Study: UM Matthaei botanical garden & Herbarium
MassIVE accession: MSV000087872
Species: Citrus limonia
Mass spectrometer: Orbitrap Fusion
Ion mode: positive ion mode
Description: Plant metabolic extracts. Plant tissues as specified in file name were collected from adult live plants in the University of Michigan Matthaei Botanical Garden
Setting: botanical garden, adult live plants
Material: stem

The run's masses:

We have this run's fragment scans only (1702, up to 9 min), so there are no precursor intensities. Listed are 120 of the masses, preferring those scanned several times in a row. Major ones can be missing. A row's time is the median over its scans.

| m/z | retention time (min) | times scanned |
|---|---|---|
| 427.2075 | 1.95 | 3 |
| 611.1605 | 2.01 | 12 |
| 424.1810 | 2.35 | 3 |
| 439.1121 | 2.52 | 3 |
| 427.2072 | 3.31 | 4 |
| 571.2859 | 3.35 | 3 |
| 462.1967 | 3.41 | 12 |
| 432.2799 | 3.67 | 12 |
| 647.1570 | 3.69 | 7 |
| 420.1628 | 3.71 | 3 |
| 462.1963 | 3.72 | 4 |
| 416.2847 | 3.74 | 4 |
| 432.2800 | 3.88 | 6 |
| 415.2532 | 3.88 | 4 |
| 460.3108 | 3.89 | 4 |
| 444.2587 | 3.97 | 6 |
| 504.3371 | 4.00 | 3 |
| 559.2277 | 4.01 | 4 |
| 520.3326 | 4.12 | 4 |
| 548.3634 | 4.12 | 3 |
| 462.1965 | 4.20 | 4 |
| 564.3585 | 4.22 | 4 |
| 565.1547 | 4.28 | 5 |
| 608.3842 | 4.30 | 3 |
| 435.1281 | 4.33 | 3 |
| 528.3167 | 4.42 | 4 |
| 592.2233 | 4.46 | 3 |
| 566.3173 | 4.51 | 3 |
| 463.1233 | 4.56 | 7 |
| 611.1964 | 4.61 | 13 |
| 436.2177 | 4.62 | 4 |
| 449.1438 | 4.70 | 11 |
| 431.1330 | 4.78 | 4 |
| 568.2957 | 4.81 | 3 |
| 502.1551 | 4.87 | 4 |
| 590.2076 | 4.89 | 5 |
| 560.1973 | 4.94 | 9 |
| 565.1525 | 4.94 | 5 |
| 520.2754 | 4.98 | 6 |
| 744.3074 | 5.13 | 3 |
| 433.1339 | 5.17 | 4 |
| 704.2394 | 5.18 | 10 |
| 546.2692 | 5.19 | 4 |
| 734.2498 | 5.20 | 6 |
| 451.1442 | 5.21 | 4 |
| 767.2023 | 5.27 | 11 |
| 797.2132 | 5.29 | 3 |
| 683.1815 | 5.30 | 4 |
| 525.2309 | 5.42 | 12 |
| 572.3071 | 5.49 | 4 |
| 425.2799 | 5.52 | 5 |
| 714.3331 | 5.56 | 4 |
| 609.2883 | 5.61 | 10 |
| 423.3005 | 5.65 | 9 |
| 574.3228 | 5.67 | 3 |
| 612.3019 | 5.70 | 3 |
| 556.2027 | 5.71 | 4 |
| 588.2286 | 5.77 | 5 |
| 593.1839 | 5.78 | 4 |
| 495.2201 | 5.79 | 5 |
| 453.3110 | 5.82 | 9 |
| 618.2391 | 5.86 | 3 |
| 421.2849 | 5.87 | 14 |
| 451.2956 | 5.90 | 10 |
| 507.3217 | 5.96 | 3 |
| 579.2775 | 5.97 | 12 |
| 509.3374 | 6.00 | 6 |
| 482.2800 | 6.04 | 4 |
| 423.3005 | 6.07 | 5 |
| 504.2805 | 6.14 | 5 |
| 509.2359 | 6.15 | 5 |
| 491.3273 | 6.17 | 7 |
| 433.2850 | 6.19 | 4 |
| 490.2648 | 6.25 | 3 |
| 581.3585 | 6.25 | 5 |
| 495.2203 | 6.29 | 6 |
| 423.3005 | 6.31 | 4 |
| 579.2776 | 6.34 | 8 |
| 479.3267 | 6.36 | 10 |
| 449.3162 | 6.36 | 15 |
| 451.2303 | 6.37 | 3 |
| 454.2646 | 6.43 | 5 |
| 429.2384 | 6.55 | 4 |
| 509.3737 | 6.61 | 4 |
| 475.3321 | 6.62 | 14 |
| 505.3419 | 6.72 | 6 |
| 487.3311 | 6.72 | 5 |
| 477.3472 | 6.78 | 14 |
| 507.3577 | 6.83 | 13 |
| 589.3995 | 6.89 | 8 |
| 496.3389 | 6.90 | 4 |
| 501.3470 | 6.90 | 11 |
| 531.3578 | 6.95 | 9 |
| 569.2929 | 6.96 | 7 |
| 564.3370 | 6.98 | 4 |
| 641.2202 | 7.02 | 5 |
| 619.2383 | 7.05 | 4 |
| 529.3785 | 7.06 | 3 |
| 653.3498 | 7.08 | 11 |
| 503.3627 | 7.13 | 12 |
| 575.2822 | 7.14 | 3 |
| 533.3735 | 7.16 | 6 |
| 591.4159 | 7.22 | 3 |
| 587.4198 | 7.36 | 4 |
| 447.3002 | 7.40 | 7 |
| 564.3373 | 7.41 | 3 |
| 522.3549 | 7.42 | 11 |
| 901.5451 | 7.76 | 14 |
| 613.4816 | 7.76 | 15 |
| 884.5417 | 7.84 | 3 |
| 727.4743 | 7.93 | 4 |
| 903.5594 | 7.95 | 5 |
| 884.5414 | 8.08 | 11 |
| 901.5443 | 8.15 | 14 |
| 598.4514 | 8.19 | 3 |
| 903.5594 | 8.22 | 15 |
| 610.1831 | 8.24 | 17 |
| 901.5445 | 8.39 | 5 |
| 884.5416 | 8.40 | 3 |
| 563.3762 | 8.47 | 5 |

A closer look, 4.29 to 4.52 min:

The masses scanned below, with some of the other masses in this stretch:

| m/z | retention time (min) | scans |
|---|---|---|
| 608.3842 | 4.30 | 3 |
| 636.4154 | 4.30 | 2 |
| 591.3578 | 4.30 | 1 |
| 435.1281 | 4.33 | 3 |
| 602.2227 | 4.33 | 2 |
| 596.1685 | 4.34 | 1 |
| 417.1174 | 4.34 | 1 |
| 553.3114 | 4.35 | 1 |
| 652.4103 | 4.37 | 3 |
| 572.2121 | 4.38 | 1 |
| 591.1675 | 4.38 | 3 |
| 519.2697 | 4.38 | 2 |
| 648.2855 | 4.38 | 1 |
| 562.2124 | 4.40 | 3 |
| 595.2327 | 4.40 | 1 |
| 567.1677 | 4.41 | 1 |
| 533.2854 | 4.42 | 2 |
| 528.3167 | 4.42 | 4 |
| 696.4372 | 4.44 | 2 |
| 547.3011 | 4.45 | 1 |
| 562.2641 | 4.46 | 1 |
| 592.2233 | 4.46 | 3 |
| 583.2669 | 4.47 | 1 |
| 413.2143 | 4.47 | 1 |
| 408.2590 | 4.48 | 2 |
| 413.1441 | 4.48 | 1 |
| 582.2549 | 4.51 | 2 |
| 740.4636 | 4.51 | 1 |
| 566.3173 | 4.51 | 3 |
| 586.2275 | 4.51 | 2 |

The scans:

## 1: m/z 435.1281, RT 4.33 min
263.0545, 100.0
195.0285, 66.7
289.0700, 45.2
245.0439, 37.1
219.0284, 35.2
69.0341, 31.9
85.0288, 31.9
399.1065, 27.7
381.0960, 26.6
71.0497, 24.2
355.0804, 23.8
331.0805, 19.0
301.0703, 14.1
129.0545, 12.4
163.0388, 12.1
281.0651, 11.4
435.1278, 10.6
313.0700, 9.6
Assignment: Ion C21H23O10+, likely [M+H]+ of C21H22O10; structure open. (p = 0.97).
Annotated peaks:
435.1278: C21H23O10+ (precursor)
399.1065: C21H19O8+ (2 H2O lost)
381.0960: C21H17O7+ (3 H2O lost)
331.0805: C17H15O7+
313.0700: C17H13O6+
301.0703: C16H13O6+
289.0700: C15H13O6+
281.0651: C13H13O7+
263.0545: C13H11O6+
245.0439: C13H9O5+
219.0284: C11H7O5+
195.0285: C9H7O5+
163.0388: C9H7O3+
129.0545: C6H9O3+
85.0288: C4H5O2+
71.0497: C4H7O+
69.0341: C4H5O+

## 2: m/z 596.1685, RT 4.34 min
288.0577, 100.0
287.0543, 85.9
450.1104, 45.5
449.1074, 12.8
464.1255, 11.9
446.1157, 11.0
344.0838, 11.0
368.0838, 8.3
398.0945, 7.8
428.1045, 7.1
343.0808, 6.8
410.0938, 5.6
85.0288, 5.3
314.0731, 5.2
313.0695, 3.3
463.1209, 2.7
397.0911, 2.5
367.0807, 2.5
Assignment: The ion is C27H31O15+. The selected precursor is its M+1 isotope peak. (p = 0.98)

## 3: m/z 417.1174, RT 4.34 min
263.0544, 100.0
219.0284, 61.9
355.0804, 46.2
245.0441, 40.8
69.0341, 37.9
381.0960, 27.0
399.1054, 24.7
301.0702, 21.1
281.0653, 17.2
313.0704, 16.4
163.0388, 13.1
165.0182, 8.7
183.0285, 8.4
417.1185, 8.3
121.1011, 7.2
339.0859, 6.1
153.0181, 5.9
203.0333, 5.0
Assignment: Elutes with scan 1, and the two masses fit one molecule, C21H22O10, as [M+H]+ there and [M+H-H2O]+ here. So this ion is probably C21H21O9+.
Annotated peaks:
417.1185: C21H21O9+ (precursor)
381.0960: C21H17O7+ (2 H2O lost)
339.0859: C19H15O6+ (C2H6O3 lost)
313.0704: C17H13O6+
301.0702: C16H13O6+
281.0653: C13H13O7+
263.0544: C13H11O6+
245.0441: C13H9O5+
219.0284: C11H7O5+
203.0333: C11H7O4+
183.0285: C8H7O5+
165.0182: C8H5O4+
163.0388: C9H7O3+
153.0181: C7H5O4+
121.1011: C9H13+
69.0341: C4H5O+

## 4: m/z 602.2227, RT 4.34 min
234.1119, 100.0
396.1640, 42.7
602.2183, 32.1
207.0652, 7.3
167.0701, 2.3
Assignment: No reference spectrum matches. Formula candidates: C30H36NO12+ 0.81. Assuming C30H36NO12+: fragment formulas: 234.1119 C13H16NO3+, 207.0652 C11H11O4+.

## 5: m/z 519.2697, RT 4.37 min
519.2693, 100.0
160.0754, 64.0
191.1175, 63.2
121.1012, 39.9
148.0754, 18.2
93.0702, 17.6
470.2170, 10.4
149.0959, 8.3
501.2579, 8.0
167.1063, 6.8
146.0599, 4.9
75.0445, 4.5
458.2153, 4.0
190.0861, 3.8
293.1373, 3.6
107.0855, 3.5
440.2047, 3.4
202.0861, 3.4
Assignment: Ion C27H39N2O8+, likely [M+H]+ of C27H38N2O8; structure open. (p = 0.76).
Annotated peaks:
519.2693: C27H39N2O8+ (precursor)
470.2170: C26H32NO7+
202.0861: C12H12NO2+
191.1175: C11H15N2O+
190.0861: C11H12NO2+
167.1063: C10H15O2+
160.0754: C10H10NO+
149.0959: C10H13O+
148.0754: C9H10NO+
146.0599: C9H8NO+
121.1012: C9H13+
107.0855: C8H11+
93.0702: C7H9+
75.0445: C3H7O2+

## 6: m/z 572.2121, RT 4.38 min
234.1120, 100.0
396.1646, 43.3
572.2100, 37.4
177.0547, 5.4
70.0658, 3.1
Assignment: Tentative composition C29H34NO11+. (p = 0.71).
Annotated peaks:
572.2100: C29H34NO11+ (precursor)
396.1646: C19H26NO8+
234.1120: C13H16NO3+
177.0547: C10H9O3+

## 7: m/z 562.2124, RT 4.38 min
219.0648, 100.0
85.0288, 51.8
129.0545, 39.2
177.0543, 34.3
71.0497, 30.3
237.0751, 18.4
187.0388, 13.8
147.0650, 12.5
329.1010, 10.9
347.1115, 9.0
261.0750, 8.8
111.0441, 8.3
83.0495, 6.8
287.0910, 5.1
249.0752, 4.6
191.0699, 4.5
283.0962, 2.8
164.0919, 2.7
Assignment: Ion C24H36NO14+, likely [M+NH4]+ of C24H32O14; structure open. (p = 1.00). Class: Organooxygen compounds.
Annotated peaks:
287.0910: C16H15O5+
249.0752: C13H13O5+
237.0751: C12H13O5+
219.0648: C12H11O4+
191.0699: C11H11O3+
187.0388: C11H7O3+
177.0543: C10H9O3+
147.0650: C6H11O4+
129.0545: C6H9O3+
111.0441: C6H7O2+
85.0288: C4H5O2+
83.0495: C5H7O+
71.0497: C4H7O+

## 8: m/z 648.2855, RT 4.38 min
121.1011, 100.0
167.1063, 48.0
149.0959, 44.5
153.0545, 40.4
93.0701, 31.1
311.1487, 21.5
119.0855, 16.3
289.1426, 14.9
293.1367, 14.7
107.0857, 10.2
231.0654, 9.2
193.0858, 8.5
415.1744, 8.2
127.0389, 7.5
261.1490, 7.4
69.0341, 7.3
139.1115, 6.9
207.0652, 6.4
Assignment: Ion C29H46NO15+, likely [M+NH4]+ of C29H42O15; structure open. (p = 0.96).
Annotated peaks:
311.1487: C16H23O6+
261.1490: C16H21O3+
231.0654: C13H11O4+
207.0652: C11H11O4+
193.0858: C11H13O3+
167.1063: C10H15O2+
153.0545: C8H9O3+
149.0959: C10H13O+
139.1115: C9H15O+
127.0389: C6H7O3+
121.1011: C9H13+
119.0855: C9H11+
107.0857: C8H11+
93.0701: C7H9+
69.0341: C4H5O+

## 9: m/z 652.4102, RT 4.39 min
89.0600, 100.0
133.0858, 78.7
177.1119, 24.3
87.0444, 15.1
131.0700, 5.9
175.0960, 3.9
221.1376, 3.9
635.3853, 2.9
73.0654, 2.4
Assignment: Formula C28H58O15, ion [M+NH4]+. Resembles HO-PEG14-OH (OCCOCCOCCOCCOCCOCCOCCOCCOCCOCCOCCOCCOCCOCCO) but not peak for peak; possibly an isomer.
Annotated peaks:
635.3853: C28H59O15+ (NH3 lost)
221.1376: C10H21O5+
177.1119: C8H17O4+
175.0960: C8H15O4+
133.0858: C6H13O3+
131.0700: C6H11O3+
89.0600: C4H9O2+
87.0444: C4H7O2+
73.0654: C4H9O+

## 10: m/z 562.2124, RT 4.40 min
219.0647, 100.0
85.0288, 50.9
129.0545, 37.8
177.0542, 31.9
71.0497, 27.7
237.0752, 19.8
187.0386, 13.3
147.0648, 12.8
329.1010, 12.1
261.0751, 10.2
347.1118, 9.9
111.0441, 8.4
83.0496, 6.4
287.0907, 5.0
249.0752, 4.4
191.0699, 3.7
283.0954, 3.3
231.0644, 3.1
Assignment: Ion C24H36NO14+, likely [M+NH4]+ of C24H32O14; structure open. (p = 1.00).
Annotated peaks:
261.0751: C14H13O5+
249.0752: C13H13O5+
237.0752: C12H13O5+
219.0647: C12H11O4+
187.0386: C11H7O3+
177.0542: C10H9O3+
147.0648: C6H11O4+
129.0545: C6H9O3+
111.0441: C6H7O2+
85.0288: C4H5O2+
83.0496: C5H7O+
71.0497: C4H7O+

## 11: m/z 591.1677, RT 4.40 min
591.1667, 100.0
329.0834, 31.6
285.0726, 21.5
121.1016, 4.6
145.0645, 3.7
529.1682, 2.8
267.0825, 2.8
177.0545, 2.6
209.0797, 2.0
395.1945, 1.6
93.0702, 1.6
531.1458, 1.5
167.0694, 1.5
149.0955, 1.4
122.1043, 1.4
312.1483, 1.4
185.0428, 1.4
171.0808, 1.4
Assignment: Ion C26H32NaO14+, likely [M+Na]+ of C26H32O14; structure open.

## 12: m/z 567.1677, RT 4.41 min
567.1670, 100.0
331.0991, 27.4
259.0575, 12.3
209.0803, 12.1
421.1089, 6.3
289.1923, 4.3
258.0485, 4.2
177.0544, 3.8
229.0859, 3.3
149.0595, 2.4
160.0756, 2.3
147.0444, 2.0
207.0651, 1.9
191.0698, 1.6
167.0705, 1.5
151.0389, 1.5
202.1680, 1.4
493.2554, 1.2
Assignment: Elutes with scan 7, and together they fit one molecule, C24H32O14, as [M+NH4]+ there and [M+Na]+ here. That would make the ion C24H32NaO14+.

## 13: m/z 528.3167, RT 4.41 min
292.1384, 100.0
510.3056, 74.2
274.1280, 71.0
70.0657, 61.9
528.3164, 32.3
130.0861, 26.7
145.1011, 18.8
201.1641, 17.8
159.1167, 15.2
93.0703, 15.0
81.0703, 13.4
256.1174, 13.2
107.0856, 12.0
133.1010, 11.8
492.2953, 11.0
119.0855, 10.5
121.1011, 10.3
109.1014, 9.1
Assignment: Tentative composition C27H46NO9+. (p = 0.63).
Annotated peaks:
528.3164: C27H46NO9+ (precursor)
510.3056: C27H44NO8+ (H2O lost)
492.2953: C27H42NO7+ (2 H2O lost)
292.1384: C12H22NO7+
274.1280: C12H20NO6+
256.1174: C12H18NO5+
201.1641: C15H21+
159.1167: C12H15+
145.1011: C11H13+
133.1010: C10H13+
130.0861: C6H12NO2+
121.1011: C9H13+
119.0855: C9H11+
109.1014: C8H13+
107.0856: C8H11+
93.0703: C7H9+
81.0703: C6H9+
70.0657: C4H8N+

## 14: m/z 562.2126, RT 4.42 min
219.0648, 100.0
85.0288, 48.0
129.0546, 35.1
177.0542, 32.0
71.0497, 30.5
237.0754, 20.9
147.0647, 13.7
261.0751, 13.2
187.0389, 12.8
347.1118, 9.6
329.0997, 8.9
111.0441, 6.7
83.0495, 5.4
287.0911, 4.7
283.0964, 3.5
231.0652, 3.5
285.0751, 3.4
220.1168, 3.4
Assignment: Ion C24H36NO14+, likely [M+NH4]+ of C24H32O14; structure open. (p = 1.00). Class: Organooxygen compounds.
Annotated peaks:
287.0911: C16H15O5+
261.0751: C14H13O5+
237.0754: C12H13O5+
219.0648: C12H11O4+
187.0389: C11H7O3+
177.0542: C10H9O3+
147.0647: C6H11O4+
129.0546: C6H9O3+
111.0441: C6H7O2+
85.0288: C4H5O2+
83.0495: C5H7O+
71.0497: C4H7O+

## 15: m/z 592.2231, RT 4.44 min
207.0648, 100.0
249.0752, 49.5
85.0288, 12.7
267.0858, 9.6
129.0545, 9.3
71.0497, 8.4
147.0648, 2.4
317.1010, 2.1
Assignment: Ion C25H38NO15+, likely [M+NH4]+ of C25H34O15; structure open. (p = 0.99).
Annotated peaks:
267.0858: C13H15O6+
249.0752: C13H13O5+
207.0648: C11H11O4+
129.0545: C6H9O3+
85.0288: C4H5O2+
71.0497: C4H7O+

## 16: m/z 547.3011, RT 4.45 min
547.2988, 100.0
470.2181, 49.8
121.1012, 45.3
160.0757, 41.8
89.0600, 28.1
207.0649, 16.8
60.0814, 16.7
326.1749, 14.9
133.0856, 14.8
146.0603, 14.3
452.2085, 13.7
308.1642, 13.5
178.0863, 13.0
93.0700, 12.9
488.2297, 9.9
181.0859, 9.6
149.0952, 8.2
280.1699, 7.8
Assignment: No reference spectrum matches. Formula candidates: C29H43N2O8+ 0.59. Assuming C29H43N2O8+: peaks explained: 488.2297 C26H34NO8+, 470.2181 C26H32NO7+, 452.2085 C26H30NO6+, 326.1749 C20H24NO3+, 308.1642 C20H22NO2+, 280.1699 C19H22NO+, 207.0649 C11H11O4+, 181.0859 C10H13O3+, 178.0863 C10H12NO2+, 160.0757 C10H10NO+, 146.0603 C9H8NO+, 121.1012 C9H13+, 93.0700 C7H9+, 60.0814 C3H10N+. Losses from the precursor: C3H9N to 488.2297.

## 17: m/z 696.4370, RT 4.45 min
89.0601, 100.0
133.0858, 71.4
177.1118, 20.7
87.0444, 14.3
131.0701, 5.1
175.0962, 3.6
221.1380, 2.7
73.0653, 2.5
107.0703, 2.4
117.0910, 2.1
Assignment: [M+NH4]+ of C30H62O16, probably HO-PEG15-OH, OCCOCCOCCOCCOCCOCCOCCOCCOCCOCCOCCOCCOCCOCCOCCO. (p = 0.89).
Structure candidates for C30H62O16 [M+NH4]+, most likely first:
HO-PEG15-OH, OCCOCCOCCOCCOCCOCCOCCOCCOCCOCCOCCOCCOCCOCCOCCO (0.89)
none of these (0.11)
Annotated peaks:
177.1118: C8H17O4+ (*CCOCCOCCOCCO)
133.0858: C6H13O3+ (*CCOCCOCCO)
131.0701: C6H11O3+
89.0601: C4H9O2+ (*CCOCCO)
87.0444: C4H7O2+

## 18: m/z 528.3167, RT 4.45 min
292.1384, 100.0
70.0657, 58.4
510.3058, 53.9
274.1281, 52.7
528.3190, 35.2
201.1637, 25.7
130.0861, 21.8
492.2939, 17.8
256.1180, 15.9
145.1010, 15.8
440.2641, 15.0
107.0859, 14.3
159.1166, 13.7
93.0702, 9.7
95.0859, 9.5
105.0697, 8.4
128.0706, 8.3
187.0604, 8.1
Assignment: Tentative composition C27H46NO9+. (p = 0.63).
Annotated peaks:
528.3190: C27H46NO9+ (precursor)
510.3058: C27H44NO8+ (H2O lost)
440.2641: C23H38NO7+ (C4H8O2 lost)
274.1281: C12H20NO6+
256.1180: C12H18NO5+
201.1637: C15H21+
187.0604: C8H11O5+
159.1166: C12H15+
145.1010: C11H13+
130.0861: C6H12NO2+
128.0706: C6H10NO2+
107.0859: C8H11+
105.0697: C8H9+
95.0859: C7H11+
93.0702: C7H9+
70.0657: C4H8N+

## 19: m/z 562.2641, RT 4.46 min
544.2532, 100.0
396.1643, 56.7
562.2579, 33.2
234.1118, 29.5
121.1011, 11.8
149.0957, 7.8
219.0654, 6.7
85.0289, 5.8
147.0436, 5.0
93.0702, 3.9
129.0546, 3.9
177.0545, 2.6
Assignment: The ion is C29H40NO10+. (p = 0.96). Class: Saccharolipids.
Annotated peaks:
544.2532: C29H38NO9+ (H2O lost)
396.1643: C19H26NO8+
234.1118: C13H16NO3+
219.0654: C12H11O4+
149.0957: C10H13O+
147.0436: C9H7O2+
121.1011: C9H13+
85.0289: C4H5O2+

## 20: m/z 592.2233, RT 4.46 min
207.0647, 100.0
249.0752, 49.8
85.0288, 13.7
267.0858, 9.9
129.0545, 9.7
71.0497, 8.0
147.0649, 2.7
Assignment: Ion C25H38NO15+, likely [M+NH4]+ of C25H34O15; structure open. (p = 0.99).
Annotated peaks:
267.0858: C13H15O6+
249.0752: C13H13O5+
207.0647: C11H11O4+
129.0545: C6H9O3+
85.0288: C4H5O2+
71.0497: C4H7O+

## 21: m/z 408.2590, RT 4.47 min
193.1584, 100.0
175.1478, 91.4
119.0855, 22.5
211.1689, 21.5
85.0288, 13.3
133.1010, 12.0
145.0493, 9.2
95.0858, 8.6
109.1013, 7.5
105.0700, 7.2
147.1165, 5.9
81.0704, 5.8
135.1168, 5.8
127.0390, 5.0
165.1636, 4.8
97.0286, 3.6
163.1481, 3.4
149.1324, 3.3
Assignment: Level 3: related to the [M+NH4]+ ion of Atractyloside A, CC(C)(OC1OC(CO)C(O)C(O)C1O)C1CCC(O)(CO)C2CC(=O)C(C)(O)C2C1, with -C2H2O2 (-58.0055 Da). Formula C19H34O8, [M+NH4]+. The link is tentative.
Annotated peaks:
211.1689: C13H23O2+
193.1584: C13H21O+
175.1478: C13H19+
165.1636: C12H21+
163.1481: C12H19+
147.1165: C11H15+
135.1168: C10H15+
133.1010: C10H13+
119.0855: C9H11+
109.1013: C8H13+
105.0700: C8H9+
95.0858: C7H11+
85.0288: C4H5O2+
81.0704: C6H9+

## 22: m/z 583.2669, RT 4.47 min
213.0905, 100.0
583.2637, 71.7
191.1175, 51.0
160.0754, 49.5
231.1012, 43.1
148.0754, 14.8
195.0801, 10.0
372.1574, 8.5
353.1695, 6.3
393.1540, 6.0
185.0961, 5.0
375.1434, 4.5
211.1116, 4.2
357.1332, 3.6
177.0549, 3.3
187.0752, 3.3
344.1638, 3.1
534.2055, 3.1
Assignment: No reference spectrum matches. No confident formula. Small ions: 160.0754 C10H10NO+, 148.0754 C9H10NO+.

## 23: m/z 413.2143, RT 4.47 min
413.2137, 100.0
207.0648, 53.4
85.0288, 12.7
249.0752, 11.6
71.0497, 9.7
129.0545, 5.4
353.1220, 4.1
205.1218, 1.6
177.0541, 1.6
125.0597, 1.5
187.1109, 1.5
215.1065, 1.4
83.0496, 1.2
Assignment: Elutes with scan 21, and the two masses fit one molecule, C19H34O8, as [M+NH4]+ there and [M+Na]+ here. The ion is then C19H34NaO8+.
Annotated peaks:
413.2137: C19H34NaO8+ (precursor)
207.0648: C11H11O4+
129.0545: C6H9O3+
85.0288: C4H5O2+
71.0497: C4H7O+

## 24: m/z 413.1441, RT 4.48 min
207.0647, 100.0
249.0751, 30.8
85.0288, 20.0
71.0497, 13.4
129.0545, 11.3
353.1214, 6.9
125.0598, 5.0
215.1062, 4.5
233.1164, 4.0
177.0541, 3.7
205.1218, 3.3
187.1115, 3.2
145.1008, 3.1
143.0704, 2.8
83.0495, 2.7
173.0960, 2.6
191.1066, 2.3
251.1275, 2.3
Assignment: Ion C19H25O10+, likely [M+H]+ of C19H24O10; structure open. (p = 0.84).
Annotated peaks:
249.0751: C13H13O5+
215.1062: C14H15O2+
207.0647: C11H11O4+
129.0545: C6H9O3+
125.0598: C7H9O2+
85.0288: C4H5O2+
71.0497: C4H7O+

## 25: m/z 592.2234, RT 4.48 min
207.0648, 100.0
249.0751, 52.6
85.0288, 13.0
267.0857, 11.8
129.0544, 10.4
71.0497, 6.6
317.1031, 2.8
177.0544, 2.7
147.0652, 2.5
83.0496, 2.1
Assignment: Ion C25H38NO15+, likely [M+NH4]+ of C25H34O15; structure open. (p = 0.99).
Annotated peaks:
267.0857: C13H15O6+
249.0751: C13H13O5+
207.0648: C11H11O4+
129.0544: C6H9O3+
85.0288: C4H5O2+
71.0497: C4H7O+

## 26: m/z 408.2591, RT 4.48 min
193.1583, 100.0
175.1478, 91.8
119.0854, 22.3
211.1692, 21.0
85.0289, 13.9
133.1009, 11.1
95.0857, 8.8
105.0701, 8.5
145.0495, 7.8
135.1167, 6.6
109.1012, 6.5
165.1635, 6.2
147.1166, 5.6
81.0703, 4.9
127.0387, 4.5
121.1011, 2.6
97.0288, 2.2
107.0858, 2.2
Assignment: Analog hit: Atractyloside A | CC(C)(OC1OC(CO)C(O)C(O)C1O)C1CCC(O)(CO)C2CC(=O)C(C)(O)C2C1 | [M+NH4]+ | delta -58.0055 | -C2H2O2. So [M+NH4]+ of C19H34O8. The link is tentative.
Annotated peaks:
211.1692: C13H23O2+
193.1583: C13H21O+
175.1478: C13H19+
165.1635: C12H21+
147.1166: C11H15+
135.1167: C10H15+
133.1009: C10H13+
121.1011: C9H13+
119.0854: C9H11+
109.1012: C8H13+
107.0858: C8H11+
105.0701: C8H9+
95.0857: C7H11+
85.0289: C4H5O2+
81.0703: C6H9+

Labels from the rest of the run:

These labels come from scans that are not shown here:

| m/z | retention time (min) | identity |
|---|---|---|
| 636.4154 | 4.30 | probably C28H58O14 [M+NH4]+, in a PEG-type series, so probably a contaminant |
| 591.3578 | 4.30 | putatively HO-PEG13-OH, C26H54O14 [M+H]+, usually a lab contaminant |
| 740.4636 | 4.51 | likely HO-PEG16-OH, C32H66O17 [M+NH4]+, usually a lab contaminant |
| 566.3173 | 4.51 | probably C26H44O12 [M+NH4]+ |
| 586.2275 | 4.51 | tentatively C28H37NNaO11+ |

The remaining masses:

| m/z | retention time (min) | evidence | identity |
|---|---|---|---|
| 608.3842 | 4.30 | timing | probably [M+NH4]+ of the molecule that gives 591.3578 (putatively HO-PEG13-OH), usually a lab contaminant |
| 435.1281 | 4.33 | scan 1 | probably C21H22O10 [M+H]+ |
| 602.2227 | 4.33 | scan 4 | no label |
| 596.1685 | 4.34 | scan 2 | perhaps an isotope peak of C27H31O15+ |
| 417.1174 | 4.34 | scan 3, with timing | probably [M+H-H2O]+ of the molecule that gives 435.1281 (C21H22O10) |
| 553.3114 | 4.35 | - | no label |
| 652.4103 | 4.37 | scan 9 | tentatively HO-PEG14-OH or an isomer, C28H58O15 [M+NH4]+, usually a lab contaminant |
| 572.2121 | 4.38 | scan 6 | tentatively C29H34NO11+ |
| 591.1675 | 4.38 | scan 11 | probably C26H32O14 [M+Na]+ |
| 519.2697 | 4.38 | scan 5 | probably C27H38N2O8 [M+H]+ |
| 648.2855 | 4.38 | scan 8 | probably C29H42O15 [M+NH4]+ |
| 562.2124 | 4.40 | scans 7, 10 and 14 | probably C24H32O14 [M+NH4]+ |
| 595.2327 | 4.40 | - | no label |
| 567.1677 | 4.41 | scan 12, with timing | probably [M+Na]+ of the molecule that gives 562.2124 (C24H32O14) |
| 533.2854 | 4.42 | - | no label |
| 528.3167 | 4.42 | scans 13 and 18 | tentatively C27H46NO9+ |
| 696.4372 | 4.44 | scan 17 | likely HO-PEG15-OH, C30H62O16 [M+NH4]+, usually a lab contaminant |
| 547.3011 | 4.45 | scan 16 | no label |
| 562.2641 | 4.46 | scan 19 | C29H40NO10+ |
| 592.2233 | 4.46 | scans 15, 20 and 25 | probably C25H34O15 [M+NH4]+ |
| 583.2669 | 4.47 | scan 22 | no label |
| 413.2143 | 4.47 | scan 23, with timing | probably [M+Na]+ of the molecule that gives 408.2590 (C19H34O8) |
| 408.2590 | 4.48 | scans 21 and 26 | probably C19H34O8 [M+NH4]+ |
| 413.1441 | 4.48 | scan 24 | probably C19H24O10 [M+H]+ |
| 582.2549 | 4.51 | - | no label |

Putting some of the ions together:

- At 4.30 min, 2 masses probably come from one molecule, putatively HO-PEG13-OH (C26H54O14), usually a lab contaminant: 591.3578 [M+H]+ and 608.3842 [M+NH4]+.
- At 4.33 min, 2 masses probably come from one molecule, C21H22O10: 435.1281 [M+H]+ and 417.1174 [M+H-H2O]+.
- At 4.40 min, 2 masses probably come from one molecule, C24H32O14: 562.2124 [M+NH4]+ and 567.1677 [M+Na]+.
- At 4.48 min, 2 masses probably come from one molecule, C19H34O8: 408.2590 [M+NH4]+ and 413.2143 [M+Na]+.